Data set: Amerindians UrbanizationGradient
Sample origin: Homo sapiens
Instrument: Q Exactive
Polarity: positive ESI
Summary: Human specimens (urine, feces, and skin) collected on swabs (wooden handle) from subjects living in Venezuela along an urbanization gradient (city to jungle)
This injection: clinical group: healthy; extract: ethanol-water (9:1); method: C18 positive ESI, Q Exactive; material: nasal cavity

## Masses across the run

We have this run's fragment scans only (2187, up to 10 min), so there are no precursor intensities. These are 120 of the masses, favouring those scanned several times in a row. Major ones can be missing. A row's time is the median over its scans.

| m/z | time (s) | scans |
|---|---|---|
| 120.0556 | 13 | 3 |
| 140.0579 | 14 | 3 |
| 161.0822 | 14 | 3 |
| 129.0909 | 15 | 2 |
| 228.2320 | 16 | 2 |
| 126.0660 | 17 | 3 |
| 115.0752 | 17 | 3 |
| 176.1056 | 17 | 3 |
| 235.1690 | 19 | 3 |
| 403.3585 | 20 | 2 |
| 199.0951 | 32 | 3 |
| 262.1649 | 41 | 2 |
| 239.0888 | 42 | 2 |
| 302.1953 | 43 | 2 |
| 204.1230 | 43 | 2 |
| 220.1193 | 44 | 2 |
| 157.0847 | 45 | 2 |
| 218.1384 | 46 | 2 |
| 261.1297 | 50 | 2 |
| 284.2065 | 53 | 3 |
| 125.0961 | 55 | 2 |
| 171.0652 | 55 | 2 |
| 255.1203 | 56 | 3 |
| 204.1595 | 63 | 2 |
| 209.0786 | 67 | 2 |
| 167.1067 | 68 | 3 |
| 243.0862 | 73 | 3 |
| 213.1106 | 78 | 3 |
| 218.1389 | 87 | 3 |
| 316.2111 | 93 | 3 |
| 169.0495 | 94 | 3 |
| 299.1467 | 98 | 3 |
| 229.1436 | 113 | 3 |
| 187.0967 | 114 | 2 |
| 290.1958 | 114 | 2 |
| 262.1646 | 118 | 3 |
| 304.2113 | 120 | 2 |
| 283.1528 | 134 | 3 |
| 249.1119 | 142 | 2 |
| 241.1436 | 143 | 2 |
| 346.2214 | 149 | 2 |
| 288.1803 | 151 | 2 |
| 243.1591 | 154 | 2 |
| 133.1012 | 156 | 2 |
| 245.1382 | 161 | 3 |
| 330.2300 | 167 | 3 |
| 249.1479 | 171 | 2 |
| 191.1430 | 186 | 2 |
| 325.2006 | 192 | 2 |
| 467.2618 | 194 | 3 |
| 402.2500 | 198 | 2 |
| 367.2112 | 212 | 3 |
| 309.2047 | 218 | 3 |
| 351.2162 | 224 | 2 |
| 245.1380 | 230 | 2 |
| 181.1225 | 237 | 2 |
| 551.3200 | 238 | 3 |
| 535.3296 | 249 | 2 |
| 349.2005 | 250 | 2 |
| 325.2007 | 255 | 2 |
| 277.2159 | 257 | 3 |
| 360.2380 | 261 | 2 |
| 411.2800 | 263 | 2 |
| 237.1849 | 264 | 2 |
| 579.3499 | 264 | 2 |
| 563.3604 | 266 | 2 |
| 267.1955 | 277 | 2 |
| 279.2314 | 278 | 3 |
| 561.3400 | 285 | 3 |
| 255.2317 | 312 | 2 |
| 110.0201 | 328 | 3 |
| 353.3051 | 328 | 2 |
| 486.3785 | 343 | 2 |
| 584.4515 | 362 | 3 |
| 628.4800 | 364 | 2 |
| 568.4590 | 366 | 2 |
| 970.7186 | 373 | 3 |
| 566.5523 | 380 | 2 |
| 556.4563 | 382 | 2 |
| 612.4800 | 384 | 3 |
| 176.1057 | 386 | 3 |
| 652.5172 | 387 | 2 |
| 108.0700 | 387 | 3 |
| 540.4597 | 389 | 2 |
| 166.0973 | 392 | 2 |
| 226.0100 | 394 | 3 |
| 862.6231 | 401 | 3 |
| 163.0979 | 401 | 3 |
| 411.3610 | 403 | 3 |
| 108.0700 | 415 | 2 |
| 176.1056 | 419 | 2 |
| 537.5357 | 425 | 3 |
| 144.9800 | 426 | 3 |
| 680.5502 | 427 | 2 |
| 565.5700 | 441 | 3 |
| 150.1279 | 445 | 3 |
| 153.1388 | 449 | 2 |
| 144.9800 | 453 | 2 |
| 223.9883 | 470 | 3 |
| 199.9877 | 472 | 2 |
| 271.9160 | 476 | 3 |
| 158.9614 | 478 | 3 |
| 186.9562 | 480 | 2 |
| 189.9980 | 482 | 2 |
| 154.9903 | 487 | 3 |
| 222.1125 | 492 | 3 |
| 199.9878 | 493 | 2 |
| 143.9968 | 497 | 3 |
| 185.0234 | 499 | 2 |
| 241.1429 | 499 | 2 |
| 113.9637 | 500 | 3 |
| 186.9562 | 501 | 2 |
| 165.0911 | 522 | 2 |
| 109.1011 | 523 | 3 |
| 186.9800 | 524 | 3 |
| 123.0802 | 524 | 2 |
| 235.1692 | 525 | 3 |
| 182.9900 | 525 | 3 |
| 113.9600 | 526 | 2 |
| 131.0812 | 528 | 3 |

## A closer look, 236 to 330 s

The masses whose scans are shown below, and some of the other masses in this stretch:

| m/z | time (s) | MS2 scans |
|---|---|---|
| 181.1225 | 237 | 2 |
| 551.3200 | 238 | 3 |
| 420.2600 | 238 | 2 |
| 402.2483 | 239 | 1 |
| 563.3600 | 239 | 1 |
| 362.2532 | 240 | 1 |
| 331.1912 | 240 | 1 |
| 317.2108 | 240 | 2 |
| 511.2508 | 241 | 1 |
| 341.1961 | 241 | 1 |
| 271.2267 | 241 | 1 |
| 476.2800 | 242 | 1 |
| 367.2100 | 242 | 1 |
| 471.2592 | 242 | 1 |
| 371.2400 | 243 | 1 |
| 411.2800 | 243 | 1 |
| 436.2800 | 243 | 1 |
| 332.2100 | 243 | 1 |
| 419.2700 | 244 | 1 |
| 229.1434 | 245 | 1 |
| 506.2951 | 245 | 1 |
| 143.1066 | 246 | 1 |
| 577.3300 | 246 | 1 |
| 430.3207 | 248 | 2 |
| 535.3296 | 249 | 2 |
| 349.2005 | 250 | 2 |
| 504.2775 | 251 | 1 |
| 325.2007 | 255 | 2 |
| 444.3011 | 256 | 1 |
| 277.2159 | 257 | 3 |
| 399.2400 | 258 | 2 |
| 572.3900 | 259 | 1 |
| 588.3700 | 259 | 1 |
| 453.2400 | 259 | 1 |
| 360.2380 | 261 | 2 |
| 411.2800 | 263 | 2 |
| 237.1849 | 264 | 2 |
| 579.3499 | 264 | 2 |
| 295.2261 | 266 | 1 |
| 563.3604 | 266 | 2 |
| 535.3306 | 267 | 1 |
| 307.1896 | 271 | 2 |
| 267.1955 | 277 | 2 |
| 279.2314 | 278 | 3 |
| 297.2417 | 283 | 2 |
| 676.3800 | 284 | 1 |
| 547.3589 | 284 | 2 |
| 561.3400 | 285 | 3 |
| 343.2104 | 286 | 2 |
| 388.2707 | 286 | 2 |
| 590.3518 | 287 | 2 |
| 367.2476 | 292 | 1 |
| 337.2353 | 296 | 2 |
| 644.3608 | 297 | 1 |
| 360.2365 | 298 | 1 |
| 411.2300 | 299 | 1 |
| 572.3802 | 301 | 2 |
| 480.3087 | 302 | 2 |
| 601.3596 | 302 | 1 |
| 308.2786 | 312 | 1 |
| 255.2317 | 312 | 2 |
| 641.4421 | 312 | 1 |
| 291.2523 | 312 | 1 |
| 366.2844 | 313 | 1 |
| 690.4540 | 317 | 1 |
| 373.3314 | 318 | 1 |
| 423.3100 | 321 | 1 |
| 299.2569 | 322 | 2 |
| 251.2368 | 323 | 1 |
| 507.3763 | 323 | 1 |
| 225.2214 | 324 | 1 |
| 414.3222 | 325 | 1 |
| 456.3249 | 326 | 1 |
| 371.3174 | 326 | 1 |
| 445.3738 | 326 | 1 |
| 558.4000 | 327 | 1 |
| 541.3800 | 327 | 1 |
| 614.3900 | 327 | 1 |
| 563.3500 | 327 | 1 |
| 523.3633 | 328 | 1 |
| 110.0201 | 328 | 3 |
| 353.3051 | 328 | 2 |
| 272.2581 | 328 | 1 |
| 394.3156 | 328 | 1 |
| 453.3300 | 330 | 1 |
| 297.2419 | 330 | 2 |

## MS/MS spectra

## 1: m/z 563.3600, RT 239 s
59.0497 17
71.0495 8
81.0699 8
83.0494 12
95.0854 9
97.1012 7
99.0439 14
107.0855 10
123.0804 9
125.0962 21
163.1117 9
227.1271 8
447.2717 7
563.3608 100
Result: Candidate ion formulas, none certain: C32H51O8+ 0.19. Low-mass fragments fit 107.0855 C8H11+, 97.1012 C7H13+, 95.0854 C7H11+, 83.0494 C5H7O+, 81.0699 C6H9+, 71.0495 C4H7O+, 59.0497 C3H7O+.

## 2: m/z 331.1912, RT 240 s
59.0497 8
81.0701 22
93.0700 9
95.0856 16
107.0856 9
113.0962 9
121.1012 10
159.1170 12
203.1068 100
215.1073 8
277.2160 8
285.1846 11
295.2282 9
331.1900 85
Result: [M+H]+ of C20H26O4; best candidate, uncertain: 15-Hydroxy-7-oxodehydroabietic acid, CC(C)(O)c1ccc2c(c1)C(=O)CC1C(C)(C(=O)O)CCCC21C. Confidence 0.57.
Peak assignments:
  m/z 59.0497 C3H7O+
  m/z 81.0701 C6H9+
  m/z 93.0700 C7H9+
  m/z 95.0856 C7H11+
  m/z 107.0856 C8H11+
  m/z 113.0962 C7H13O+
  m/z 159.1170 C12H15+ (C8H12O4 lost)
  m/z 203.1068 C13H15O2+ (C7H12O2 lost)
  m/z 215.1073 C14H15O2+ (C6H12O2 lost)
  m/z 285.1846 C19H25O2+ (CH2O2 lost)
  m/z 331.1900 precursor
Structure candidates for C20H26O4 [M+H]+, most likely first:
  57% 15-Hydroxy-7-oxodehydroabietic acid, CC(C)(O)c1ccc2c(c1)C(=O)CC1C(C)(C(=O)O)CCCC21C
  43% something else

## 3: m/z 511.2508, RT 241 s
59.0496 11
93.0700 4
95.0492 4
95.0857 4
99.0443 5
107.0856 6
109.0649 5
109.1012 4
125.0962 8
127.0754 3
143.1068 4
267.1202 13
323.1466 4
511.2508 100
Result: Best ion formula, uncertain: C24H40NaO10+. Confidence 0.78.
Peak assignments:
  m/z 59.0496 C3H7O+
  m/z 93.0700 C7H9+
  m/z 95.0492 C6H7O+
  m/z 95.0857 C7H11+
  m/z 99.0443 C5H7O2+
  m/z 107.0856 C8H11+
  m/z 109.0649 C7H9O+
  m/z 109.1012 C8H13+
  m/z 127.0754 C7H11O2+
  m/z 143.1068 C8H15O2+
  m/z 267.1202 C12H20NaO5+
  m/z 323.1466 C15H24NaO6+ (C9H16O4 lost)
  m/z 511.2508 precursor

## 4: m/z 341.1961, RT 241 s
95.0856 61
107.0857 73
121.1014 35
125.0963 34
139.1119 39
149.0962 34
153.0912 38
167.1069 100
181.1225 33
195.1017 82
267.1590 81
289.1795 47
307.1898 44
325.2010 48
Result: Best ion formula, uncertain: C18H29O6+. Confidence 0.83.
Peak assignments:
  m/z 95.0856 C7H11+
  m/z 107.0857 C8H11+
  m/z 139.1119 C9H15O+
  m/z 153.0912 C9H13O2+ (C9H16O4 lost)
  m/z 167.1069 C10H15O2+ (C8H14O4 lost)
  m/z 181.1225 C11H17O2+ (C7H12O4 lost)
  m/z 195.1017 C11H15O3+ (C7H14O3 lost)
  m/z 267.1590 C15H23O4+ (C3H6O2 lost)

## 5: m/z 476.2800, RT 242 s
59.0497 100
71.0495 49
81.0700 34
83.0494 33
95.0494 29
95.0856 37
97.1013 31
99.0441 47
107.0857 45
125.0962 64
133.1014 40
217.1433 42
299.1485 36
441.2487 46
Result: Candidate ion formulas, none certain: C27H42NO4S+ 0.12. Low-mass fragments fit 107.0857 C8H11+, 97.1013 C7H13+, 95.0856 C7H11+, 83.0494 C5H7O+, 81.0700 C6H9+, 71.0495 C4H7O+, 59.0497 C3H7O+.

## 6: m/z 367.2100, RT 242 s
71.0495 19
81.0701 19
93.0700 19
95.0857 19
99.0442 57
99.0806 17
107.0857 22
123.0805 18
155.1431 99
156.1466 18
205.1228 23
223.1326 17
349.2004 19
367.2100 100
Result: Best ion formula, uncertain: C20H31O6+. A better scan would help confirm this. Confidence 0.85.
Peak assignments:
  m/z 71.0495 C4H7O+
  m/z 81.0701 C6H9+
  m/z 93.0700 C7H9+
  m/z 95.0857 C7H11+
  m/z 99.0442 C5H7O2+
  m/z 99.0806 C6H11O+
  m/z 107.0857 C8H11+
  m/z 155.1431 C10H19O+
  m/z 205.1228 C13H17O2+ (C7H14O4 lost)
  m/z 223.1326 C13H19O3+ (C7H12O3 lost)
  m/z 349.2004 C20H29O5+ (H2O lost)
  m/z 367.2100 precursor

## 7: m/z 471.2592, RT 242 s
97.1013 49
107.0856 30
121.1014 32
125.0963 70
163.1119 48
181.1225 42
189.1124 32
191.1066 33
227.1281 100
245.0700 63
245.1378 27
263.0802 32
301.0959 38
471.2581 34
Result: Best ion formula, uncertain: C24H39O9+. Confidence 0.88.
Peak assignments:
  m/z 97.1013 C7H13+
  m/z 107.0856 C8H11+
  m/z 163.1119 C11H15O+
  m/z 181.1225 C11H17O2+
  m/z 189.1124 C9H17O4+
  m/z 191.1066 C12H15O2+
  m/z 227.1281 C12H19O4+
  m/z 245.1378 C12H21O5+
  m/z 471.2581 precursor

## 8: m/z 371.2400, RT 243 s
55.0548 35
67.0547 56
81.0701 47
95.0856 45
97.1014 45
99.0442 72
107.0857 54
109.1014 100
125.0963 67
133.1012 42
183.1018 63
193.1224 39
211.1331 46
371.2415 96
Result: Low-mass fragments fit 109.1014 C8H13+, 107.0857 C8H11+, 97.1014 C7H13+, 95.0856 C7H11+, 81.0701 C6H9+, 67.0547 C5H7+, 55.0548 C4H7+.

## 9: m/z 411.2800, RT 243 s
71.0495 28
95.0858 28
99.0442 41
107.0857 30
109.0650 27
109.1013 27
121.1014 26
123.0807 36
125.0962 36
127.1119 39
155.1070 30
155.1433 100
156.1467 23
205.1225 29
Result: Low-mass fragments fit 155.1070 C9H15O2+, 109.1013 C8H13+, 107.0857 C8H11+, 95.0858 C7H11+, 71.0495 C4H7O+.

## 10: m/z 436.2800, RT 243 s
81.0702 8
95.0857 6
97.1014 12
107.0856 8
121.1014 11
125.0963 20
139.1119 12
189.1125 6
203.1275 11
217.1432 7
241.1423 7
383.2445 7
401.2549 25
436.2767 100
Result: Low-mass fragments fit 107.0856 C8H11+, 97.1014 C7H13+, 95.0857 C7H11+, 81.0702 C6H9+.

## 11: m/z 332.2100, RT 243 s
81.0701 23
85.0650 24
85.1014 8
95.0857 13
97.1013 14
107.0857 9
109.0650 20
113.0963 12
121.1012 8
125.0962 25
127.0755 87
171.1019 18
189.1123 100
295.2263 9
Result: Low-mass fragments fit 107.0857 C8H11+, 97.1013 C7H13+, 95.0857 C7H11+, 85.1014 C6H13+, 81.0701 C6H9+.

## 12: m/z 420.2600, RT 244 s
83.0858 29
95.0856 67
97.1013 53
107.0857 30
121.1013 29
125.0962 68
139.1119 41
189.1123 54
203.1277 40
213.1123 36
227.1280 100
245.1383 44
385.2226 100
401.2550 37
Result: Best ion formula, uncertain: C20H38NO8+.
Peak assignments:
  m/z 83.0858 C6H11+
  m/z 95.0856 C7H11+
  m/z 97.1013 C7H13+
  m/z 107.0857 C8H11+
  m/z 139.1119 C9H15O+
  m/z 189.1123 C9H17O4+
  m/z 203.1277 C10H19O4+
  m/z 213.1123 C11H17O4+
  m/z 227.1280 C12H19O4+ (C8H19NO4 lost)
  m/z 245.1383 C12H21O5+ (C8H17NO3 lost)
  m/z 385.2226 C20H33O7+ (H2O + NH3 lost)

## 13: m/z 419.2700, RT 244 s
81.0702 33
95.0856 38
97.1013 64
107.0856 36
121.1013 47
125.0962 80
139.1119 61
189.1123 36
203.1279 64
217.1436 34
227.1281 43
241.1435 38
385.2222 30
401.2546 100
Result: Low-mass fragments fit 107.0856 C8H11+, 97.1013 C7H13+, 95.0856 C7H11+, 81.0702 C6H9+.

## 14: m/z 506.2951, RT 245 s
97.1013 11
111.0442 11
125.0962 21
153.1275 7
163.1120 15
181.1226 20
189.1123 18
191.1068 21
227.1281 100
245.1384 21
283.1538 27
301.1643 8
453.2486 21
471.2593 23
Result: C24H44NO10+; most likely C24H40O10 as [M+NH4]+. No structure assigned. Confidence 0.88.
Peak assignments:
  m/z 97.1013 C7H13+
  m/z 111.0442 C6H7O2+
  m/z 153.1275 C10H17O+
  m/z 163.1120 C11H15O+
  m/z 181.1226 C11H17O2+
  m/z 189.1123 C9H17O4+
  m/z 191.1068 C12H15O2+
  m/z 227.1281 C12H19O4+
  m/z 245.1384 C12H21O5+
  m/z 283.1538 C15H23O5+
  m/z 301.1643 C15H25O6+
  m/z 453.2486 C24H37O8+ (2 H2O + NH3 lost)
  m/z 471.2593 C24H39O9+ (H2O + NH3 lost)

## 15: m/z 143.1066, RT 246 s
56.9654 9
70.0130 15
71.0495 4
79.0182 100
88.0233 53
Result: Best ion formula, uncertain: C8H15O2+. Another ion of the same compound would help confirm this. Much of the strong signal is not assigned to this ion.

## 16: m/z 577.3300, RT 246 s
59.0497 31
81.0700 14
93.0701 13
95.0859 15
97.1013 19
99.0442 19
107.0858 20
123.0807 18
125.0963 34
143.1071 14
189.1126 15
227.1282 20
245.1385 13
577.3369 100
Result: Candidate ion formulas, none certain: C39H45O4+ 0.27. Low-mass fragments fit 143.1071 C8H15O2+, 107.0858 C8H11+, 97.1013 C7H13+, 95.0859 C7H11+, 93.0701 C7H9+, 81.0700 C6H9+, 59.0497 C3H7O+.

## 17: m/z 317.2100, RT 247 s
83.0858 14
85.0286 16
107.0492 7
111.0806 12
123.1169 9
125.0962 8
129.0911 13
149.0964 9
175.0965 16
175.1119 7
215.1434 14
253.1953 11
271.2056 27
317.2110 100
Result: Best ion formula, uncertain: C20H29O3+. Confidence 0.80.
Peak assignments:
  m/z 83.0858 C6H11+
  m/z 85.0286 C4H5O2+
  m/z 107.0492 C7H7O+
  m/z 111.0806 C7H11O+
  m/z 123.1169 C9H15+ (C11H14O3 lost)
  m/z 129.0911 C7H13O2+ (C13H16O lost)
  m/z 175.1119 C12H15O+ (C8H14O2 lost)
  m/z 215.1434 C15H19O+ (C5H10O2 lost)
  m/z 253.1953 C19H25+ (CH2O2 + H2O lost)
  m/z 271.2056 C19H27O+ (CH2O2 lost)
  m/z 317.2110 precursor

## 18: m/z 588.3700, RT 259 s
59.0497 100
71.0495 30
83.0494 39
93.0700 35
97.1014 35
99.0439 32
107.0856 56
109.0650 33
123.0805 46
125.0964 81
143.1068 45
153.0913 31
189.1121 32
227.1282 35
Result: C30H54NO10+; most likely C30H50O10 as [M+NH4]+. No structure assigned. Confidence 0.84.
Peak assignments:
  m/z 59.0497 C3H7O+
  m/z 71.0495 C4H7O+
  m/z 83.0494 C5H7O+
  m/z 93.0700 C7H9+
  m/z 97.1014 C7H13+
  m/z 99.0439 C5H7O2+
  m/z 107.0856 C8H11+
  m/z 109.0650 C7H9O+
  m/z 143.1068 C8H15O2+
  m/z 153.0913 C9H13O2+
  m/z 189.1121 C9H17O4+
  m/z 227.1282 C12H19O4+

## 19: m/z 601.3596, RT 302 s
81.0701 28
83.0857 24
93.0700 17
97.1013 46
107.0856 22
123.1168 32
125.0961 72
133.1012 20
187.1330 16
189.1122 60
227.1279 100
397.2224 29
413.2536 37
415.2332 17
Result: Composition C31H53O11+; not identified further. Another ion of the same compound would help confirm this. Confidence 0.94.
Peak assignments:
  m/z 81.0701 C6H9+
  m/z 83.0857 C6H11+
  m/z 93.0700 C7H9+
  m/z 97.1013 C7H13+
  m/z 107.0856 C8H11+
  m/z 123.1168 C9H15+
  m/z 187.1330 C10H19O3+
  m/z 189.1122 C9H17O4+
  m/z 227.1279 C12H19O4+
  m/z 397.2224 C21H33O7+
  m/z 413.2536 C22H37O7+ (C9H16O4 lost)
  m/z 415.2332 C21H35O8+ (C10H18O3 lost)

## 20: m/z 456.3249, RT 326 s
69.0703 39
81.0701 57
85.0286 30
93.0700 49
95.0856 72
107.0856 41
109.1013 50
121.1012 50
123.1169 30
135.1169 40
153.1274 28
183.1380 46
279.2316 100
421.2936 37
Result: Low-mass fragments fit 135.1169 C10H15+, 123.1169 C9H15+, 109.1013 C8H13+, 107.0856 C8H11+, 95.0856 C7H11+, 93.0700 C7H9+, 85.0286 C4H5O2+, 81.0701 C6H9+, 69.0703 C5H9+.

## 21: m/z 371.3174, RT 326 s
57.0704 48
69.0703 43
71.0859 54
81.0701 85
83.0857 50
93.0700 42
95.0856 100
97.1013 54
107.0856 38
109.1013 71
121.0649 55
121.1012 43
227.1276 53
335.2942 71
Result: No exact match. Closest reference: FA 18:1 ([M+H]+ 283.2632), shifted by +88.0524 (+C4H8O2). Ion C22H43O4+, neutral C22H42O4. The formula is firmer than the structure.
Peak assignments:
  m/z 57.0704 C4H9+
  m/z 69.0703 C5H9+
  m/z 71.0859 C5H11+
  m/z 81.0701 C6H9+
  m/z 83.0857 C6H11+
  m/z 93.0700 C7H9+
  m/z 95.0856 C7H11+
  m/z 97.1013 C7H13+
  m/z 107.0856 C8H11+
  m/z 109.1013 C8H13+
  m/z 335.2942 C22H39O2+ (2 H2O lost)

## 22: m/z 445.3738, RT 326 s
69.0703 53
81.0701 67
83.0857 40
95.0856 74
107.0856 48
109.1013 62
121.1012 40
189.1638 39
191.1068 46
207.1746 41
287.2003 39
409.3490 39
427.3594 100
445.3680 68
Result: Low-mass fragments fit 109.1013 C8H13+, 107.0856 C8H11+, 95.0856 C7H11+, 83.0857 C6H11+, 81.0701 C6H9+, 69.0703 C5H9+.

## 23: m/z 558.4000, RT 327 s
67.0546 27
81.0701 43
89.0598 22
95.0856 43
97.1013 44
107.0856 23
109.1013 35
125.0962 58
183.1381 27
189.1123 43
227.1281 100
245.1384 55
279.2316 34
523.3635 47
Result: Best ion formula, uncertain: C30H56NO8+.
Peak assignments:
  m/z 67.0546 C5H7+
  m/z 81.0701 C6H9+
  m/z 95.0856 C7H11+
  m/z 97.1013 C7H13+
  m/z 107.0856 C8H11+
  m/z 109.1013 C8H13+
  m/z 183.1381 C11H19O2+
  m/z 189.1123 C9H17O4+
  m/z 227.1281 C12H19O4+
  m/z 245.1384 C12H21O5+
  m/z 279.2316 C18H31O2+
  m/z 523.3635 C30H51O7+ (H2O + NH3 lost)

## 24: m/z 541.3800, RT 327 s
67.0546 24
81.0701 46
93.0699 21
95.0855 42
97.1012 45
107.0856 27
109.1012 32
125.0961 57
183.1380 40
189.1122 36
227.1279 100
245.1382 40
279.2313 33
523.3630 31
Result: Low-mass fragments fit 109.1012 C8H13+, 107.0856 C8H11+, 97.1012 C7H13+, 95.0855 C7H11+, 93.0699 C7H9+, 81.0701 C6H9+, 67.0546 C5H7+.

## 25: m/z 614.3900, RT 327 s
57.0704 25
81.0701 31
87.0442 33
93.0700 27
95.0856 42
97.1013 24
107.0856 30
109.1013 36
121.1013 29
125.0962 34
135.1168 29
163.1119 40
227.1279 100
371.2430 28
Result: Candidate ion formulas, none certain: C32H56NO10+ 0.31. Low-mass fragments fit 135.1168 C10H15+, 109.1013 C8H13+, 107.0856 C8H11+, 97.1013 C7H13+, 95.0856 C7H11+, 93.0700 C7H9+, 87.0442 C4H7O2+, 81.0701 C6H9+, 57.0704 C4H9+.

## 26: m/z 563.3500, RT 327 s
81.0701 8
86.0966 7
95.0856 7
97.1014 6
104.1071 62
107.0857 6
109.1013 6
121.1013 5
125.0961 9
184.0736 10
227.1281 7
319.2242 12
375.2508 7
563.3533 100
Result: Low-mass fragments fit 109.1013 C8H13+, 107.0857 C8H11+, 104.1071 C5H14NO+, 97.1014 C7H13+, 95.0856 C7H11+, 86.0966 C5H12N+, 81.0701 C6H9+. Often a marker: 104.1071 (choline); isomers are possible.

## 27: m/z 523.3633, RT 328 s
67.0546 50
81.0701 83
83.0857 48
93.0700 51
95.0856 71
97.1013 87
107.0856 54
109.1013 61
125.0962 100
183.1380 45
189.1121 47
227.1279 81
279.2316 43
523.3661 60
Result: Candidate ion formulas, none certain: C30H51O7+ 0.64. Top candidate: [M+H]+ of C30H50O7. If C30H51O7+: fragments: 279.2316 C18H31O2+, 227.1279 C12H19O4+, 189.1121 C9H17O4+, 183.1380 C11H19O2+, 109.1013 C8H13+, 107.0856 C8H11+, 97.1013 C7H13+, 95.0856 C7H11+, 93.0700 C7H9+, 83.0857 C6H11+, 81.0701 C6H9+, 67.0546 C5H7+.

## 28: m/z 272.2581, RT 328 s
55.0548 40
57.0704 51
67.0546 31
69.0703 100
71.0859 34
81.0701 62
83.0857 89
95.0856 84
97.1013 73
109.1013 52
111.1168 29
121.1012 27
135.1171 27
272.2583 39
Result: C16H34NO2+; most likely C16H30O2 as [M+NH4]+. No structure assigned. Confidence 0.79.
Peak assignments:
  m/z 55.0548 C4H7+
  m/z 57.0704 C4H9+
  m/z 67.0546 C5H7+
  m/z 69.0703 C5H9+
  m/z 71.0859 C5H11+
  m/z 81.0701 C6H9+
  m/z 83.0857 C6H11+ (C10H23NO2 lost)
  m/z 95.0856 C7H11+
  m/z 97.1013 C7H13+ (C9H21NO2 lost)
  m/z 109.1013 C8H13+
  m/z 111.1168 C8H15+ (C8H19NO2 lost)
  m/z 135.1171 C10H15+
  m/z 272.2583 precursor

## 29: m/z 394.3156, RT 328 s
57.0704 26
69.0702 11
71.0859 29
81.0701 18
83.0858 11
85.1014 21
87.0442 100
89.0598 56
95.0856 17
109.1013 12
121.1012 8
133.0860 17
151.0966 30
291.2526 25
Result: Best ion formula, uncertain: C20H44NO6+. Confidence 0.52.
Peak assignments:
  m/z 57.0704 C4H9+
  m/z 69.0702 C5H9+
  m/z 71.0859 C5H11+
  m/z 81.0701 C6H9+
  m/z 83.0858 C6H11+
  m/z 85.1014 C6H13+
  m/z 87.0442 C4H7O2+
  m/z 89.0598 C4H9O2+
  m/z 95.0856 C7H11+
  m/z 109.1013 C8H13+
  m/z 151.0966 C6H15O4+
  m/z 291.2526 C16H35O4+ (C4H9NO2 lost)
Structure candidates for C20H40O6 [M+NH4]+, most likely first:
  27% methyl 3-[2-[2-(2-decoxyethoxy)ethoxy]ethoxy]propanoate, CCCCCCCCCCOCCOCCOCCOCCC(=O)OC
  3% 4-[2-[2-(2-decoxyethoxy)ethoxy]ethoxy]butanoic acid, CCCCCCCCCCOCCOCCOCCOCCCC(=O)O
  70% something else

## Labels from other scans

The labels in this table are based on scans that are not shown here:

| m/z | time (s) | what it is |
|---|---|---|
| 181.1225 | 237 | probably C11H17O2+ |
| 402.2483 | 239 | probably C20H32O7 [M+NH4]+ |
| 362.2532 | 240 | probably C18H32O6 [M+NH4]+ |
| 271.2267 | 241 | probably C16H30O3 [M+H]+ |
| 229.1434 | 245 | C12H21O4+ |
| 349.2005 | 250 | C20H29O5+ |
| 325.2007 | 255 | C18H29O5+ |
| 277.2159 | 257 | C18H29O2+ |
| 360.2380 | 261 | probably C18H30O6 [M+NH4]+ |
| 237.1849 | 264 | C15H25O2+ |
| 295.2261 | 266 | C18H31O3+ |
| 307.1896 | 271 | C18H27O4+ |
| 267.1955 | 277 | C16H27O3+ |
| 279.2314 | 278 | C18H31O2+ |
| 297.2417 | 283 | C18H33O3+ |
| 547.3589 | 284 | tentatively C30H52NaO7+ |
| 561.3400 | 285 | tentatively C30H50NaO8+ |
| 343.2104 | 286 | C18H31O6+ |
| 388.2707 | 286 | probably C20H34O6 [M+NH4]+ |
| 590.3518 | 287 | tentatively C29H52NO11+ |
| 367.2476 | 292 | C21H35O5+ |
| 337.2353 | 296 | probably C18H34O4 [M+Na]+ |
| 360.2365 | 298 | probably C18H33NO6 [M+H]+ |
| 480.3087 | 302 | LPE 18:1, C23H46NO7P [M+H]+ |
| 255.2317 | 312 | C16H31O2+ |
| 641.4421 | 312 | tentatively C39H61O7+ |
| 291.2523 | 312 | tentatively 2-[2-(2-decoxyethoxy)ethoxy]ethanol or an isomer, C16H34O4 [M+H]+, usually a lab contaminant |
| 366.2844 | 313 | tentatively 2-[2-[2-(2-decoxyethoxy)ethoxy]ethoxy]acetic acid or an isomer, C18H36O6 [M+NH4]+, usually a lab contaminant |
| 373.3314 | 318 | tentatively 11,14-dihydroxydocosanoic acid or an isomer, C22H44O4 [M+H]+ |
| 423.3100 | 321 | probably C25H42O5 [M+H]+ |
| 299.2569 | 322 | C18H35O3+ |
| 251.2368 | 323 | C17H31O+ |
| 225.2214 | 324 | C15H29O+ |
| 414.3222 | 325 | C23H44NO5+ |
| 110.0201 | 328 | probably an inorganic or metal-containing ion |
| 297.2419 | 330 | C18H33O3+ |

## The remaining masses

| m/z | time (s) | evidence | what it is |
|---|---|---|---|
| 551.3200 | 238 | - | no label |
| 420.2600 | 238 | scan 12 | tentatively C20H38NO8+ |
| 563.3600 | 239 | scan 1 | no label |
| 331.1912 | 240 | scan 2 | tentatively 15-Hydroxy-7-oxodehydroabietic acid, C20H26O4 [M+H]+ |
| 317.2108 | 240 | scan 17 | tentatively C20H29O3+ |
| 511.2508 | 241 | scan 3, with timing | probably [M+Na]+ of the molecule that gives 506.2951 (C24H40O10) |
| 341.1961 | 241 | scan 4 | tentatively C18H29O6+ |
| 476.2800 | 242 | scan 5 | no label |
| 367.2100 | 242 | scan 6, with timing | tentatively C20H31O6+, though it may just be [M+Na]+ of the molecule that gives 362.2532 (C18H32O6) |
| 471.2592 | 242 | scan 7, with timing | probably [M+H-H2O]+ of the molecule that gives 506.2951 (C24H40O10) |
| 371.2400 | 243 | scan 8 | no label |
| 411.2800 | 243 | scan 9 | no label |
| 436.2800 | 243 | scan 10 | no label |
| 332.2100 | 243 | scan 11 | no label |
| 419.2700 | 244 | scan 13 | no label |
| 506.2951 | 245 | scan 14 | probably C24H40O10 [M+NH4]+ |
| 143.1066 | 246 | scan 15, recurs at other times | tentatively C8H15O2+ (the spectrum may be mixed) (perhaps background, or a peak's tail) |
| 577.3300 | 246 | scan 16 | no label |
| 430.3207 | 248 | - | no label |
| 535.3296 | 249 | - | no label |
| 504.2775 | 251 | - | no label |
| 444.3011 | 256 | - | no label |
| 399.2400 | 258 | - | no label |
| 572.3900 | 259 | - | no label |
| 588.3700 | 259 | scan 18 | probably C30H50O10 [M+NH4]+ |
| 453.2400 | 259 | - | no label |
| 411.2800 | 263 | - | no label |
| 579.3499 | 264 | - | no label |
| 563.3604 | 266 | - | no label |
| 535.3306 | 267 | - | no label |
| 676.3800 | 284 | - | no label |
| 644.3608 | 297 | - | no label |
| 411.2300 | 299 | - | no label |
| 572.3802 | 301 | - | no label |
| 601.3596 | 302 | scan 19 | probably C31H53O11+ |
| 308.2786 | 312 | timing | probably [M+NH4]+ of the molecule that gives 291.2523 (tentatively 2-[2-(2-decoxyethoxy)ethoxy]ethanol or an isomer), usually a lab contaminant |
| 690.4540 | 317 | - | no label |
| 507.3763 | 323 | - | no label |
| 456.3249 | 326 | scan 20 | no label |
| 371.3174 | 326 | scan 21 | probably C22H42O4 [M+H]+ |
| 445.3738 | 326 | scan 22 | no label |
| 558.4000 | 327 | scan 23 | tentatively C30H56NO8+ |
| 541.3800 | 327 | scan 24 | no label |
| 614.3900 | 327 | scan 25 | no label |
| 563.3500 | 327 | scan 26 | no label |
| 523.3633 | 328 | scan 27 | no label |
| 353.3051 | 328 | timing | probably [M+H-H2O]+ of the molecule that gives 371.3174 (C22H42O4) |
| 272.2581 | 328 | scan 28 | probably C16H30O2 [M+NH4]+ |
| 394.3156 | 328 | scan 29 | tentatively C20H44NO6+ |
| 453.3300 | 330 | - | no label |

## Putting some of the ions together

- At 245 s, 3 masses probably come from one molecule, C24H40O10: 506.2951 [M+NH4]+, 511.2508 [M+Na]+ and 471.2592 [M+H-H2O]+.
- At 312 s, 2 masses probably come from one molecule, tentatively 2-[2-(2-decoxyethoxy)ethoxy]ethanol or an isomer (C16H34O4), usually a lab contaminant: 291.2523 [M+H]+ and 308.2786 [M+NH4]+.
- At 326 s, 2 masses probably come from one molecule, C22H42O4: 371.3174 [M+H]+ and 353.3051 [M+H-H2O]+.